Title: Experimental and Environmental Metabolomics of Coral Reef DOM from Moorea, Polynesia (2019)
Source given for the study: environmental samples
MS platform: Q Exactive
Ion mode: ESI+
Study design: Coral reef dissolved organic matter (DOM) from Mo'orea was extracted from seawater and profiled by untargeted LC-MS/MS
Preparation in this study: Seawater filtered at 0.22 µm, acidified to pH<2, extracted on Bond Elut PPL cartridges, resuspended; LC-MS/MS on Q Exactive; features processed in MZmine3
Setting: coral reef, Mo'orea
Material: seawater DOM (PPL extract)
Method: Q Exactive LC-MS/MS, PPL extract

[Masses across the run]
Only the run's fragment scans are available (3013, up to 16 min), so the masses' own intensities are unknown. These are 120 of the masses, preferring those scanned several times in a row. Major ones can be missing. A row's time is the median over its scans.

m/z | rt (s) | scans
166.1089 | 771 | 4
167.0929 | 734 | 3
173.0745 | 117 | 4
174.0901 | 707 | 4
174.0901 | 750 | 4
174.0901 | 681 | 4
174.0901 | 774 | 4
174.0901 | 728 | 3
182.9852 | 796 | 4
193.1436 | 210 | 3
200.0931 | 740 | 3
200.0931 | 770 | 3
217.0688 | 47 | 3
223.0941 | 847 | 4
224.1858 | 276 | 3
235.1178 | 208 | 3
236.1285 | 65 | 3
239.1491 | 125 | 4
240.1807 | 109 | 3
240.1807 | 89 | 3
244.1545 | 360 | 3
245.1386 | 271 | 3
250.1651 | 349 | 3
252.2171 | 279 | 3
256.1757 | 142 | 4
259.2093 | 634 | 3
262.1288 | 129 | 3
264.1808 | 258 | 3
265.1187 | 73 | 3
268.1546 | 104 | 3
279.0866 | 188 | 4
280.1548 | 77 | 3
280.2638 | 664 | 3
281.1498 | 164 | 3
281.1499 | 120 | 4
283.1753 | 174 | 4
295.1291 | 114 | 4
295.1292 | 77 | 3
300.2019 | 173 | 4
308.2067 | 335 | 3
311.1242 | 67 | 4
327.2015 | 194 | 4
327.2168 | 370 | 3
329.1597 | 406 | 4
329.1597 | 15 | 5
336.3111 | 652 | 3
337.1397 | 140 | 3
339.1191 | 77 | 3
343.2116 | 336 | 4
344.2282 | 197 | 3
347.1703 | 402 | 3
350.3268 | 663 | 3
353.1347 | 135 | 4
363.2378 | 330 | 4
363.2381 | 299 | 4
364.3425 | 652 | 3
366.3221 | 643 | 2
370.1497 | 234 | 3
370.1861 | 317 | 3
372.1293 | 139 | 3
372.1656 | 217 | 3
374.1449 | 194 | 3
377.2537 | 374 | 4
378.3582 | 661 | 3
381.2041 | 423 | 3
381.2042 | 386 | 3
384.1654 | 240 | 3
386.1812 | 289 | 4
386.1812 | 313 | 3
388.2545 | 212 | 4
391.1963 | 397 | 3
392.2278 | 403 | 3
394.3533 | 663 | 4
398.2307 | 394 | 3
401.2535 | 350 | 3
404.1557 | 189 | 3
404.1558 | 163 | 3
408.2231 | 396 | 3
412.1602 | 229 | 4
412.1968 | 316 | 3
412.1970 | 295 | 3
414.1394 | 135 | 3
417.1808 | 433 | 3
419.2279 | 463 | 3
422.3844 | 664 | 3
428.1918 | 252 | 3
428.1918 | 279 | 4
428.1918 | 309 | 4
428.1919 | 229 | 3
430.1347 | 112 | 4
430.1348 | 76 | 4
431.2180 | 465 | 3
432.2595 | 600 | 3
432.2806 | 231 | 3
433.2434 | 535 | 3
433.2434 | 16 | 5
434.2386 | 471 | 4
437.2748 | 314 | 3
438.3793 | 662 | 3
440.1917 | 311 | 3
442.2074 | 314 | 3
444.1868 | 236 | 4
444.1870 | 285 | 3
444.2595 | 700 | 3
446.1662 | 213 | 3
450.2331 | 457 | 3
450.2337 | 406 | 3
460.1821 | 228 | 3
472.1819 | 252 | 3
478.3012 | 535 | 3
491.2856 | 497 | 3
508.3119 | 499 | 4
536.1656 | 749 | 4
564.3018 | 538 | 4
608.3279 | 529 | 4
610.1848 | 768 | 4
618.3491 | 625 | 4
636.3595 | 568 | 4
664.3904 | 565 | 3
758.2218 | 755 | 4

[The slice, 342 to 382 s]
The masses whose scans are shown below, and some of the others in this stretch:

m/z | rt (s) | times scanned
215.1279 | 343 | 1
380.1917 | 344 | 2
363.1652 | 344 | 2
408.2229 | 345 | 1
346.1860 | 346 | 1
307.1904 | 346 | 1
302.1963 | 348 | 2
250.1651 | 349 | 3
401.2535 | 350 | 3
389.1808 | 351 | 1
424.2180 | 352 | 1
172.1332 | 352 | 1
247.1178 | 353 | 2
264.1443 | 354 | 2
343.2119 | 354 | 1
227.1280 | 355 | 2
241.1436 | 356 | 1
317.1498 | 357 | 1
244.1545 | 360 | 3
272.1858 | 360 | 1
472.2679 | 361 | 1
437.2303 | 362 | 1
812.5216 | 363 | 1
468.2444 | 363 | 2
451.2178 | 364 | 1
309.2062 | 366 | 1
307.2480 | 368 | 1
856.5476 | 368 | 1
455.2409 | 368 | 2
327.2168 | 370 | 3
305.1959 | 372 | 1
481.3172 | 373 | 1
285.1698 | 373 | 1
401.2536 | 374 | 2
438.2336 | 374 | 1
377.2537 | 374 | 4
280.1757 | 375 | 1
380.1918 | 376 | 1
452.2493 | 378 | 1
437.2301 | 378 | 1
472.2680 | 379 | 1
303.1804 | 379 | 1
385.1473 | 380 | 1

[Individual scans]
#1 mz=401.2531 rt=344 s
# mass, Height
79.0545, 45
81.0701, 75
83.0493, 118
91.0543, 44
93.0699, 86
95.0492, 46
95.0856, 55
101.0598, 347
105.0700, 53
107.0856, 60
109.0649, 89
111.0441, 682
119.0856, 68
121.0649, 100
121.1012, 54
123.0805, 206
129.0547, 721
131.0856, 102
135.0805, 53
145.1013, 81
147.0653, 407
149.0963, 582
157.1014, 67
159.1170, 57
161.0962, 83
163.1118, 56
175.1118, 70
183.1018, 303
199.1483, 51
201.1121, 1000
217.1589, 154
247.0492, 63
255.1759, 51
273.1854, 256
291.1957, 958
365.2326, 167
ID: Composition C21H37O7+; not identified further. (p = 0.91).
Annotated peaks: 79.0545 = C6H7+ | 81.0701 = C6H9+ | 83.0493 = C5H7O+ | 91.0543 = C7H7+ | 93.0699 = C7H9+ | 95.0492 = C6H7O+ | 95.0856 = C7H11+ | 101.0598 = C5H9O2+ | 105.0700 = C8H9+ | 107.0856 = C8H11+ | 109.0649 = C7H9O+ | 111.0441 = C6H7O2+ | 119.0856 = C9H11+ | 121.0649 = C8H9O+ | 121.1012 = C9H13+ | 123.0805 = C8H11O+ | 131.0856 = C10H11+ | 135.0805 = C9H11O+ | 145.1013 = C11H13+ | 149.0963 = C10H13O+ | 157.1014 = C12H13+ | 159.1170 = C12H15+ | 161.0962 = C11H13O+ | 163.1118 = C11H15O+ | 175.1118 = C12H15O+ | 183.1018 = C10H15O3+ | 199.1483 = C15H19+ | 201.1121 = C10H17O4+ | 217.1589 = C15H21O+ | 273.1854 = C18H25O2+ | 291.1957 = C18H27O3+ | 365.2326 = C21H33O5+ (2 H2O lost)

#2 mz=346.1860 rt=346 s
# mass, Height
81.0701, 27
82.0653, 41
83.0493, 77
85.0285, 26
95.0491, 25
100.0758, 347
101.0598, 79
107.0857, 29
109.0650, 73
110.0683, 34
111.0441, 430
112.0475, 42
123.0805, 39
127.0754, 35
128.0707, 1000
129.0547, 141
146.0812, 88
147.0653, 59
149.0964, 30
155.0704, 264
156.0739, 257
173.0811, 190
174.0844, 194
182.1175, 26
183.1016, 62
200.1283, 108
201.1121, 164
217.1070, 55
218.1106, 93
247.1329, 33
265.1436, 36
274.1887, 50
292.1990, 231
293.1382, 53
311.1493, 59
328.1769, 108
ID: Likely formula C16H27NO7 ([M+H]+, ion C16H28NO7+). (p = 0.96).
Annotated peaks: 82.0653 = C5H8N+ | 83.0493 = C5H7O+ | 100.0758 = C5H10NO+ | 101.0598 = C5H9O2+ | 109.0650 = C7H9O+ | 111.0441 = C6H7O2+ | 128.0707 = C6H10NO2+ | 146.0812 = C6H12NO3+ | 155.0704 = C8H11O3+ (C8H17NO4 lost) | 173.0811 = C8H13O4+ (C8H15NO3 lost) | 183.1016 = C10H15O3+ (C6H13NO4 lost) | 200.1283 = C10H18NO3+ (C6H10O4 lost) | 201.1121 = C10H17O4+ (C6H11NO3 lost) | 217.1070 = C10H17O5+ (C6H11NO2 lost) | 293.1382 = C16H21O5+ (2 H2O + NH3 lost) | 311.1493 = C16H23O6+ (H2O + NH3 lost)

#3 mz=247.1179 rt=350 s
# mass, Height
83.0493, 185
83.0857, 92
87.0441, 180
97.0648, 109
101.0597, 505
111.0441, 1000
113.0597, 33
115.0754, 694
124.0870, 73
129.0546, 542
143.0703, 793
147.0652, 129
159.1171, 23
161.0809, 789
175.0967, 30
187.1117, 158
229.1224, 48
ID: Likely formula C11H18O6 ([M+H]+, ion C11H19O6+). (p = 0.92).
Annotated peaks: 83.0493 = C5H7O+ (C6H12O5 lost) | 83.0857 = C6H11+ (C5H8O6 lost) | 87.0441 = C4H7O2+ (C7H12O4 lost) | 97.0648 = C6H9O+ (C5H10O5 lost) | 101.0597 = C5H9O2+ (C6H10O4 lost) | 111.0441 = C6H7O2+ (C5H12O4 lost) | 115.0754 = C6H11O2+ (C5H8O4 lost) | 143.0703 = C7H11O3+ (C4H8O3 lost) | 161.0809 = C7H13O4+ (C4H6O2 lost)

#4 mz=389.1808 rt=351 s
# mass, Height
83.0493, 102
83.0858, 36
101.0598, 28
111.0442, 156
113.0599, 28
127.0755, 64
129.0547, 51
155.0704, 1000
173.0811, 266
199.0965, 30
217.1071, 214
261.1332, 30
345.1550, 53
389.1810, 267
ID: Composition C18H29O9+; not identified further. (p = 0.99). Likely class: Carboxylic acids and derivatives.
Annotated peaks: 83.0493 = C5H7O+ | 111.0442 = C6H7O2+ | 127.0755 = C7H11O2+ | 155.0704 = C8H11O3+ | 173.0811 = C8H13O4+ | 217.1071 = C10H17O5+ (C8H12O4 lost) | 345.1550 = C16H25O8+ (C2H4O lost) | 389.1810 = C18H29O9+ precursor

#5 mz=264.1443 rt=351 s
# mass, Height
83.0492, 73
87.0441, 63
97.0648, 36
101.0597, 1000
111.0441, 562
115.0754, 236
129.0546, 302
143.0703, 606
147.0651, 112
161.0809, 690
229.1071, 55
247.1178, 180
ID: Comes out with scan 3, and together they fit one molecule, C11H18O6, as [M+H]+ there and [M+NH4]+ here. That would make the ion C11H22NO6+.
Annotated peaks: 83.0492 = C5H7O+ (C6H15NO5 lost) | 87.0441 = C4H7O2+ (C7H15NO4 lost) | 101.0597 = C5H9O2+ (C6H13NO4 lost) | 111.0441 = C6H7O2+ | 115.0754 = C6H11O2+ (C5H11NO4 lost) | 143.0703 = C7H11O3+ (C4H11NO3 lost) | 161.0809 = C7H13O4+ (C4H9NO2 lost) | 229.1071 = C11H17O5+ (H2O + NH3 lost) | 247.1178 = C11H19O6+ (NH3 lost)

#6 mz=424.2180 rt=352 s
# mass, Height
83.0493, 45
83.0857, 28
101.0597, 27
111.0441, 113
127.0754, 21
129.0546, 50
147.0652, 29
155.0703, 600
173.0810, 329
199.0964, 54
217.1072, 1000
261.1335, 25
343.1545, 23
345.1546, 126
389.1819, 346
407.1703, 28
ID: Likely formula C18H30O10 ([M+NH4]+, ion C18H34NO10+). (p = 0.97). Likely class: Carboxylic acids and derivatives.
Annotated peaks: 83.0493 = C5H7O+ | 111.0441 = C6H7O2+ | 155.0703 = C8H11O3+ | 173.0810 = C8H13O4+ | 199.0964 = C10H15O4+ | 217.1072 = C10H17O5+ | 345.1546 = C16H25O8+ | 389.1819 = C18H29O9+ (H2O + NH3 lost)
Ranked candidates for C18H30O10 [M+NH4]+: 30% O=C(O)CCCCC(=O)OCCOCCOCCOC(=O)CCCCC(=O)O | 5% O=C(CCCCC(=O)OCCOC(=O)CCCCC(=O)OCCO)OCCO | 3% O=C(O)CCCCC(=O)OCCOCCOC(=O)CCCCC(=O)OCCO (in silico) | 62% other

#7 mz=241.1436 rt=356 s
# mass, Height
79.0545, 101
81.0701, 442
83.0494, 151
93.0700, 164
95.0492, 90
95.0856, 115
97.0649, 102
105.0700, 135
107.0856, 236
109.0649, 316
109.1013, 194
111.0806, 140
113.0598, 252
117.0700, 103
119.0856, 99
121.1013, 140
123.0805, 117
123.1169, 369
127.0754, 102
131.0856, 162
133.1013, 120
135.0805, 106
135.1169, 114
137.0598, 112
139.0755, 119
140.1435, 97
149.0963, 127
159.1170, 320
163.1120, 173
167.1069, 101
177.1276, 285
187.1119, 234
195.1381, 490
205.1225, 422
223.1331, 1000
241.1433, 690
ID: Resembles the [M+H-H2O]+ spectrum of 2-(6-hydroxy-6-methyloctyl)-2H-furan-5-one (CCC(C)(O)CCCCCC1C=CC(=O)O1, m/z 209.1536); the precursor differs by +O2. Ion formula C13H21O4+. The link is tentative.
Annotated peaks: 79.0545 = C6H7+ (C7H14O4 lost) | 81.0701 = C6H9+ (C7H12O4 lost) | 83.0494 = C5H7O+ (C8H14O3 lost) | 93.0700 = C7H9+ (C6H12O4 lost) | 95.0492 = C6H7O+ (C7H14O3 lost) | 95.0856 = C7H11+ (C6H10O4 lost) | 105.0700 = C8H9+ (C5H12O4 lost) | 107.0856 = C8H11+ (C5H10O4 lost) | 109.0649 = C7H9O+ (C6H12O3 lost) | 109.1013 = C8H13+ (C5H8O4 lost) | 111.0806 = C7H11O+ (C6H10O3 lost) | 113.0598 = C6H9O2+ (C7H12O2 lost) | 117.0700 = C9H9+ | 119.0856 = C9H11+ (C4H10O4 lost) | 121.1013 = C9H13+ (C4H8O4 lost) | 123.0805 = C8H11O+ (C5H10O3 lost) | 123.1169 = C9H15+ (C4H6O4 lost) | 127.0754 = C7H11O2+ (C6H10O2 lost) | 131.0856 = C10H11+ | 133.1013 = C10H13+ (C3H8O4 lost) | 135.0805 = C9H11O+ (C4H10O3 lost) | 135.1169 = C10H15+ (C3H6O4 lost) | 137.0598 = C8H9O2+ (C5H12O2 lost) | 139.0755 = C8H11O2+ (C5H10O2 lost) | 149.0963 = C10H13O+ (C3H8O3 lost) | 167.1069 = C10H15O2+ (C3H6O2 lost) | 195.1381 = C12H19O2+ (CH2O2 lost) | 205.1225 = C13H17O2+ (2 H2O lost) | 223.1331 = C13H19O3+ (H2O lost) | 241.1433 = C13H21O4+ precursor

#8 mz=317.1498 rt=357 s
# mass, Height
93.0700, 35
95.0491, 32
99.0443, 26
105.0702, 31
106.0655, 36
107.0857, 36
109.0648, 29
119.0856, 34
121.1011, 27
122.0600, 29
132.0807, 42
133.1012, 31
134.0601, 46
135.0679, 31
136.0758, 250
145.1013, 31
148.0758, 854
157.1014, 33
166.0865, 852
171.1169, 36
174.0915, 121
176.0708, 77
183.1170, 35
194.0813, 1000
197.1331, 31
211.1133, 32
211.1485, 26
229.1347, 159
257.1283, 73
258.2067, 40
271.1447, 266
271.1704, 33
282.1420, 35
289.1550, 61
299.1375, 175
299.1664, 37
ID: Composition C17H21N2O4+; not identified further. (p = 0.99).
Annotated peaks: 132.0807 = C9H10N+ (C8H11NO4 lost) | 134.0601 = C8H8NO+ (C9H13NO3 lost) | 136.0758 = C8H10NO+ (C9H11NO3 lost) | 148.0758 = C9H10NO+ (C8H11NO3 lost) | 166.0865 = C9H12NO2+ (C8H9NO2 lost) | 174.0915 = C11H12NO+ (C6H9NO3 lost) | 176.0708 = C10H10NO2+ (C7H11NO2 lost) | 194.0813 = C10H12NO3+ (C7H9NO lost) | 229.1347 = C14H17N2O+ (C3H4O3 lost) | 257.1283 = C15H17N2O2+ (C2H4O2 lost) | 271.1447 = C16H19N2O2+ (CH2O2 lost) | 289.1550 = C16H21N2O3+ (CO lost)

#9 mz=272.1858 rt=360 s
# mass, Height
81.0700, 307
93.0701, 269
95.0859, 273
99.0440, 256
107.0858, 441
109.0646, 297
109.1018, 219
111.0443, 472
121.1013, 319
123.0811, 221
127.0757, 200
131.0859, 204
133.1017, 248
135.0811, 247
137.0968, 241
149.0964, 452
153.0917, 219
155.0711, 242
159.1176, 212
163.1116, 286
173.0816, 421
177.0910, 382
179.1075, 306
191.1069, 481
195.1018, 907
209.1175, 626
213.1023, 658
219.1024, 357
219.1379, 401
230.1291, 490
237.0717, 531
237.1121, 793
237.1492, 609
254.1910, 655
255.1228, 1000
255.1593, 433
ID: Likely formula C14H22O4 ([M+NH4]+, ion C14H26NO4+). (p = 0.94).
Annotated peaks: 81.0700 = C6H9+ (C8H17NO4 lost) | 93.0701 = C7H9+ (C7H17NO4 lost) | 95.0859 = C7H11+ (C7H15NO4 lost) | 99.0440 = C5H7O2+ (C9H19NO2 lost) | 107.0858 = C8H11+ (C6H15NO4 lost) | 109.0646 = C7H9O+ (C7H17NO3 lost) | 109.1018 = C8H13+ (C6H13NO4 lost) | 111.0443 = C6H7O2+ (C8H19NO2 lost) | 121.1013 = C9H13+ (C5H13NO4 lost) | 123.0811 = C8H11O+ (C6H15NO3 lost) | 127.0757 = C7H11O2+ (C7H15NO2 lost) | 131.0859 = C10H11+ | 133.1017 = C10H13+ | 135.0811 = C9H11O+ | 137.0968 = C9H13O+ (C5H13NO3 lost) | 149.0964 = C10H13O+ | 153.0917 = C9H13O2+ (C5H13NO2 lost) | 155.0711 = C8H11O3+ (C6H15NO lost) | 159.1176 = C12H15+ | 163.1116 = C11H15O+ | 173.0816 = C8H13O4+ (C6H13N lost) | 177.0910 = C11H13O2+ | 179.1075 = C11H15O2+ | 191.1069 = C12H15O2+ | 195.1018 = C11H15O3+ | 209.1175 = C12H17O3+ | 219.1379 = C14H19O2+ (2 H2O + NH3 lost) | 237.1492 = C14H21O3+ (H2O + NH3 lost) | 255.1593 = C14H23O4+ (NH3 lost)

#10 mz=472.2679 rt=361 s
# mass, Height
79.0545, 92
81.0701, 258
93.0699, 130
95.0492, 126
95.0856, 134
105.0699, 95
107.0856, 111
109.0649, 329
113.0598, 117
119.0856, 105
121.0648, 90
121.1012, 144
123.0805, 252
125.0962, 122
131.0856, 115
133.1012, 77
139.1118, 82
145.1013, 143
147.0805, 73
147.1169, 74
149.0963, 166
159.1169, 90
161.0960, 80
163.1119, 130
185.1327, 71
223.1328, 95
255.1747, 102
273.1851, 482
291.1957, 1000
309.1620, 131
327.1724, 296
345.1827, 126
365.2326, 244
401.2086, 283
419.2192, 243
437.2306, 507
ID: Losses from the precursor: H2O + NH3 to 437.2306. Fragments with one fitting formula: 163.1119 C11H15O+, 159.1169 C12H15+, 149.0963 C10H13O+, 147.1169 C11H15+, 145.1013 C11H13+, 139.1118 C9H15O+, 133.1012 C10H13+, 131.0856 C10H11+, 125.0962 C8H13O+, 123.0805 C8H11O+, 121.1012 C9H13+, 121.0648 C8H9O+, 119.0856 C9H11+, 113.0598 C6H9O2+, 109.0649 C7H9O+, 107.0856 C8H11+, 105.0699 C8H9+, 95.0856 C7H11+, 95.0492 C6H7O+, 93.0699 C7H9+, 81.0701 C6H9+, 79.0545 C6H7+.

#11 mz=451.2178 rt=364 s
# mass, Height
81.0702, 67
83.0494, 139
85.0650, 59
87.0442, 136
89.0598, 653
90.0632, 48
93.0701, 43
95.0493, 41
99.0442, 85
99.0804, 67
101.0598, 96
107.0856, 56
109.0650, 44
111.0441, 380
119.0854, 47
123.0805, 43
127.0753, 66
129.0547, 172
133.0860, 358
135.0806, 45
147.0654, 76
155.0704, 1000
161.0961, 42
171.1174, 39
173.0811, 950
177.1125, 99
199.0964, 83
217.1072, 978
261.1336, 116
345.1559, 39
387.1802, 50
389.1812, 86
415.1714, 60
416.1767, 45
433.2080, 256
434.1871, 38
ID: Likely formula C20H34O11 ([M+H]+, ion C20H35O11+). (p = 0.95). Likely class: Carboxylic acids and derivatives.
Annotated peaks: 81.0702 = C6H9+ | 83.0494 = C5H7O+ | 85.0650 = C5H9O+ | 87.0442 = C4H7O2+ | 89.0598 = C4H9O2+ | 93.0701 = C7H9+ | 95.0493 = C6H7O+ | 99.0442 = C5H7O2+ | 99.0804 = C6H11O+ | 101.0598 = C5H9O2+ | 107.0856 = C8H11+ | 109.0650 = C7H9O+ | 111.0441 = C6H7O2+ | 119.0854 = C9H11+ | 123.0805 = C8H11O+ | 127.0753 = C7H11O2+ | 133.0860 = C6H13O3+ | 135.0806 = C9H11O+ | 155.0704 = C8H11O3+ | 161.0961 = C11H13O+ | 173.0811 = C8H13O4+ | 177.1125 = C8H17O4+ | 199.0964 = C10H15O4+ | 217.1072 = C10H17O5+ | 261.1336 = C12H21O6+ (C8H14O5 lost) | 389.1812 = C18H29O9+ (C2H6O2 lost) | 433.2080 = C20H33O10+ (H2O lost)
Ranked candidates for C20H34O11 [M+H]+: 8% O=C(O)CCCCC(=O)OCCOCCOC(=O)CCCCC(=O)OCCOCCO (in silico) | 6% O=C(CCCCC(=O)OCCOCCOC(=O)CCCCC(=O)OCCO)OCCO (in silico) | 86% other

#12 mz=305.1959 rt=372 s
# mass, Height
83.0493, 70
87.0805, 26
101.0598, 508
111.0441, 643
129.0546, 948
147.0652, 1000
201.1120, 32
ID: Likely formula C15H28O6 ([M+H]+, ion C15H29O6+). (p = 0.99). Likely class: Fatty Acyls.
Annotated peaks: 83.0493 = C5H7O+ | 101.0598 = C5H9O2+ | 111.0441 = C6H7O2+

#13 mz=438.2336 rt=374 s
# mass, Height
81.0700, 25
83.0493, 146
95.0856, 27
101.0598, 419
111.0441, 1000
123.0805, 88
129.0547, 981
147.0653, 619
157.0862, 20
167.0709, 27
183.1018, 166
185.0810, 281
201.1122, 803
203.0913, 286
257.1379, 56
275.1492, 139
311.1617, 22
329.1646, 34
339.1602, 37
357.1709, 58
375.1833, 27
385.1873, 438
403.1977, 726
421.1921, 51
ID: Likely formula C19H32O10 ([M+NH4]+, ion C19H36NO10+). (p = 1.00).
Annotated peaks: 83.0493 = C5H7O+ | 101.0598 = C5H9O2+ | 111.0441 = C6H7O2+ | 123.0805 = C8H11O+ | 183.1018 = C10H15O3+ | 185.0810 = C9H13O4+ | 201.1122 = C10H17O4+ | 203.0913 = C9H15O5+ | 257.1379 = C13H21O5+ (C6H15NO5 lost) | 275.1492 = C13H23O6+ (C6H13NO4 lost) | 403.1977 = C19H31O9+ (H2O + NH3 lost)

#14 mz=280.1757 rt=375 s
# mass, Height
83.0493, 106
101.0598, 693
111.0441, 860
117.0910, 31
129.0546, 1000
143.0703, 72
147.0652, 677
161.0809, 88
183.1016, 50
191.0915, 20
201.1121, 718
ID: Likely formula C12H22O6 ([M+NH4]+, ion C12H26NO6+). (p = 0.99).
Annotated peaks: 83.0493 = C5H7O+ | 101.0598 = C5H9O2+ (C7H17NO4 lost) | 111.0441 = C6H7O2+ | 143.0703 = C7H11O3+ | 161.0809 = C7H13O4+ (C5H13NO2 lost) | 183.1016 = C10H15O3+ | 201.1121 = C10H17O4+

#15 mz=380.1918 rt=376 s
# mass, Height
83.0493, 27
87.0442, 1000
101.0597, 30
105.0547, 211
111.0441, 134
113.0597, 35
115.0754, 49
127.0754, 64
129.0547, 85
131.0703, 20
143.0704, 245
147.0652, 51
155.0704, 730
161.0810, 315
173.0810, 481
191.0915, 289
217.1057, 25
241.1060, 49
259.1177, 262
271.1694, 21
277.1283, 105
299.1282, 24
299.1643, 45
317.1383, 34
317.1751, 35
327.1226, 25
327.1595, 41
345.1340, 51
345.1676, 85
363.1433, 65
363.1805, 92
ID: Likely formula C16H26O9 ([M+NH4]+, ion C16H30NO9+). (p = 0.98). Likely class: Carboxylic acids and derivatives.
Annotated peaks: 87.0442 = C4H7O2+ | 105.0547 = C4H9O3+ | 111.0441 = C6H7O2+ | 115.0754 = C6H11O2+ | 127.0754 = C7H11O2+ | 143.0704 = C7H11O3+ | 155.0704 = C8H11O3+ | 161.0810 = C7H13O4+ | 173.0810 = C8H13O4+ | 191.0915 = C8H15O5+ (C8H15NO4 lost) | 259.1177 = C12H19O6+ (C4H11NO3 lost) | 277.1283 = C12H21O7+ (C4H9NO2 lost)
Ranked candidates for C16H26O9 [M+NH4]+: 33% CC(O)CC(=O)OC(C)CC(=O)OC(C)CC(=O)OC(C)CC(=O)O | 67% other

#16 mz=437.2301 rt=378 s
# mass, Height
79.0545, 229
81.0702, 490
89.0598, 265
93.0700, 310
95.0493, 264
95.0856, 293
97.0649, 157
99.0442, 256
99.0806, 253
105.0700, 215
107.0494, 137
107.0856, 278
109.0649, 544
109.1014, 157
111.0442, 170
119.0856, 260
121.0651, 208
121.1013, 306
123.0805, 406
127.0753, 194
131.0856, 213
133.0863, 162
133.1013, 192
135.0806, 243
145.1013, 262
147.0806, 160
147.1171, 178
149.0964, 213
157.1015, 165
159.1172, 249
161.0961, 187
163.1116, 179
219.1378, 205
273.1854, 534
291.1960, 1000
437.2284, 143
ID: Best ion formula, uncertain: C22H33N2O7+. This ion alone may not settle the call. (p = 0.59).
Annotated peaks: 79.0545 = C6H7+ | 81.0702 = C6H9+ | 89.0598 = C4H9O2+ | 93.0700 = C7H9+ | 95.0493 = C6H7O+ | 95.0856 = C7H11+ | 97.0649 = C6H9O+ | 99.0442 = C5H7O2+ | 99.0806 = C6H11O+ | 105.0700 = C8H9+ | 107.0494 = C7H7O+ | 107.0856 = C8H11+ | 109.0649 = C7H9O+ | 109.1014 = C8H13+ | 111.0442 = C6H7O2+ | 119.0856 = C9H11+ | 121.0651 = C8H9O+ | 121.1013 = C9H13+ | 123.0805 = C8H11O+ | 127.0753 = C7H11O2+ | 131.0856 = C10H11+ | 133.0863 = C6H13O3+ | 133.1013 = C10H13+ | 135.0806 = C9H11O+ | 145.1013 = C11H13+ | 147.1171 = C11H15+ | 149.0964 = C10H13O+ | 157.1015 = C12H13+ | 159.1172 = C12H15+ | 161.0961 = C11H13O+ | 163.1116 = C11H15O+ | 219.1378 = C14H19O2+ | 273.1854 = C18H25O2+ (C4H8N2O5 lost) | 291.1960 = C18H27O3+ (C4H6N2O4 lost) | 437.2284 = C22H33N2O7+ precursor

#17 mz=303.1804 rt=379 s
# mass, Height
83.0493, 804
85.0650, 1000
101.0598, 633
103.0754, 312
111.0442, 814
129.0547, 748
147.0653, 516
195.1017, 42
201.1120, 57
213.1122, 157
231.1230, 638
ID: Likely formula C15H26O6 ([M+H]+, ion C15H27O6+). (p = 0.90).
Annotated peaks: 83.0493 = C5H7O+ | 85.0650 = C5H9O+ | 101.0598 = C5H9O2+ | 103.0754 = C5H11O2+ | 111.0442 = C6H7O2+ (C9H20O4 lost) | 201.1120 = C10H17O4+ (C5H10O2 lost) | 213.1122 = C11H17O4+ (C4H10O2 lost) | 231.1230 = C11H19O5+ (C4H8O lost)

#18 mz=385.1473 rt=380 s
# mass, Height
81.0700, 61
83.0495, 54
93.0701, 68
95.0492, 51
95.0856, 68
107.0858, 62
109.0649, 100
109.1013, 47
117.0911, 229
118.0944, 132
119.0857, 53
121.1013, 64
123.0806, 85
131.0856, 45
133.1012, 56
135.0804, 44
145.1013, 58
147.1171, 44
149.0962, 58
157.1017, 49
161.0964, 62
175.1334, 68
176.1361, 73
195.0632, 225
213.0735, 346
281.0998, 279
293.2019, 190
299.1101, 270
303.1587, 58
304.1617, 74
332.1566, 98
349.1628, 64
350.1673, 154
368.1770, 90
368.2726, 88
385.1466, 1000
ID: Elutes with scan 15, and together they fit one molecule, C16H26O9, as [M+NH4]+ there and [M+Na]+ here. Tentatively CC(O)CC(=O)OC(C)CC(=O)OC(C)CC(=O)OC(C)CC(=O)O (C16H26O9, [M+Na]+). (p = 0.59).
Annotated peaks: 81.0700 = C6H9+ | 83.0495 = C5H7O+ | 93.0701 = C7H9+ | 95.0492 = C6H7O+ | 95.0856 = C7H11+ | 107.0858 = C8H11+ | 109.0649 = C7H9O+ | 109.1013 = C8H13+ | 117.0911 = C6H13O2+ | 119.0857 = C9H11+ | 121.1013 = C9H13+ | 123.0806 = C8H11O+ | 131.0856 = C10H11+ | 133.1012 = C10H13+ | 135.0804 = C9H11O+ | 145.1013 = C11H13+ | 147.1171 = C11H15+ | 149.0962 = C10H13O+ | 157.1017 = C12H13+ | 161.0964 = C11H13O+ | 175.1334 = C9H19O3+ | 195.0632 = C8H12NaO4+ (C8H14O5 lost) | 213.0735 = C8H14NaO5+ (C8H12O4 lost) | 281.0998 = C12H18NaO6+ (C4H8O3 lost) | 299.1101 = C12H20NaO7+ (C4H6O2 lost) | 385.1466 = C16H26NaO9+ precursor
Ranked candidates for C16H26O9 [M+Na]+: 59% CC(O)CC(=O)OC(C)CC(=O)OC(C)CC(=O)OC(C)CC(=O)O | 4% CCC(O)C(=O)OC(CC)C(=O)OC(CC)C(=O)OC(CC)C(=O)O | 37% other

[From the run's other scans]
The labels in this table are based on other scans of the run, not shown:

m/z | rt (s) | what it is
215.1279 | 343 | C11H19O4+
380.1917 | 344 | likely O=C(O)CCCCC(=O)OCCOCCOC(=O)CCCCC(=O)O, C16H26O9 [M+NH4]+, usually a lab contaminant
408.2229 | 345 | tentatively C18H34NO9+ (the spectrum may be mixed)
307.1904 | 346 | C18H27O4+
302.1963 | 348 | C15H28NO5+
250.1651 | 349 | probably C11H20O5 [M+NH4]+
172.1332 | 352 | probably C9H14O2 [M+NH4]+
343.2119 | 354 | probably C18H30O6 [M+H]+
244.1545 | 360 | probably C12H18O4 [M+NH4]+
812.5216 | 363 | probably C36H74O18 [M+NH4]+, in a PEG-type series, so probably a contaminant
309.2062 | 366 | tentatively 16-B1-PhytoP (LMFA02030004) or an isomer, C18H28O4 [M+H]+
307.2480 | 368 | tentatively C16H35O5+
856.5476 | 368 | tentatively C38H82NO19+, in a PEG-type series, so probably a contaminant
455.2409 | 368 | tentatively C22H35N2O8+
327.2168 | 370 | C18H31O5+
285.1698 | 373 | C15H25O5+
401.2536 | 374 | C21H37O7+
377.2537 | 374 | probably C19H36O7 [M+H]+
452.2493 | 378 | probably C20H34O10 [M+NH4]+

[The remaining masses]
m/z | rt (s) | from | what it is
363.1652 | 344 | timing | probably [M+H]+ of the molecule that gives 380.1917 (likely O=C(O)CCCCC(=O)OCCOCCOC(=O)CCCCC(=O)O), usually a lab contaminant
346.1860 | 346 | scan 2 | probably C16H27NO7 [M+H]+
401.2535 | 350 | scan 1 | C21H37O7+
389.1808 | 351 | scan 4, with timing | probably [M+H-H2O]+ of the molecule that gives 424.2180 (C18H30O10)
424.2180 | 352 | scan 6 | probably C18H30O10 [M+NH4]+
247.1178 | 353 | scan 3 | probably C11H18O6 [M+H]+
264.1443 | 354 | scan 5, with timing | probably [M+NH4]+ of the molecule that gives 247.1178 (C11H18O6)
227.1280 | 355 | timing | probably [M+H]+ of the molecule that gives 244.1545 (C12H18O4)
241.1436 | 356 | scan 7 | C13H21O4+
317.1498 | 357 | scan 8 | C17H21N2O4+
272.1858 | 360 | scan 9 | probably C14H22O4 [M+NH4]+
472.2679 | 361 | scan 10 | unassigned
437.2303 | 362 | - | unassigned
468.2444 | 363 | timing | probably [M+NH4]+ of the molecule that gives 451.2178 (C20H34O11)
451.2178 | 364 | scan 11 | probably C20H34O11 [M+H]+
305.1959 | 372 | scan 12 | probably C15H28O6 [M+H]+
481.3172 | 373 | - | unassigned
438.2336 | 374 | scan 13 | probably C19H32O10 [M+NH4]+
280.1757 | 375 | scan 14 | probably C12H22O6 [M+NH4]+
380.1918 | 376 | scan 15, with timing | probably [M+NH4]+ of the molecule that gives 385.1473 (C16H26O9)
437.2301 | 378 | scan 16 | tentatively C22H33N2O7+
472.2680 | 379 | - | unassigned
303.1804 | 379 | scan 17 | probably C15H26O6 [M+H]+
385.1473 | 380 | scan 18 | tentatively CC(O)CC(=O)OC(C)CC(=O)OC(C)CC(=O)OC(C)CC(=O)O, C16H26O9 [M+Na]+

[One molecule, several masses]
- At 344 s, 2 masses probably come from one molecule, likely O=C(O)CCCCC(=O)OCCOCCOC(=O)CCCCC(=O)O (C16H26O9), usually a lab contaminant: 380.1917 [M+NH4]+ and 363.1652 [M+H]+.
- At 352 s, 2 masses probably come from one molecule, C18H30O10: 424.2180 [M+NH4]+ and 389.1808 [M+H-H2O]+.
- At 353 s, 2 masses probably come from one molecule, C11H18O6: 247.1178 [M+H]+ and 264.1443 [M+NH4]+.
- At 360 s, 2 masses probably come from one molecule, C12H18O4: 244.1545 [M+NH4]+ and 227.1280 [M+H]+.
- At 364 s, 2 masses probably come from one molecule, C20H34O11: 451.2178 [M+H]+ and 468.2444 [M+NH4]+.
- At 380 s, 2 masses probably come from one molecule, tentatively CC(O)CC(=O)OC(C)CC(=O)OC(C)CC(=O)OC(C)CC(=O)O (C16H26O9): 385.1473 [M+Na]+ and 380.1918 [M+NH4]+.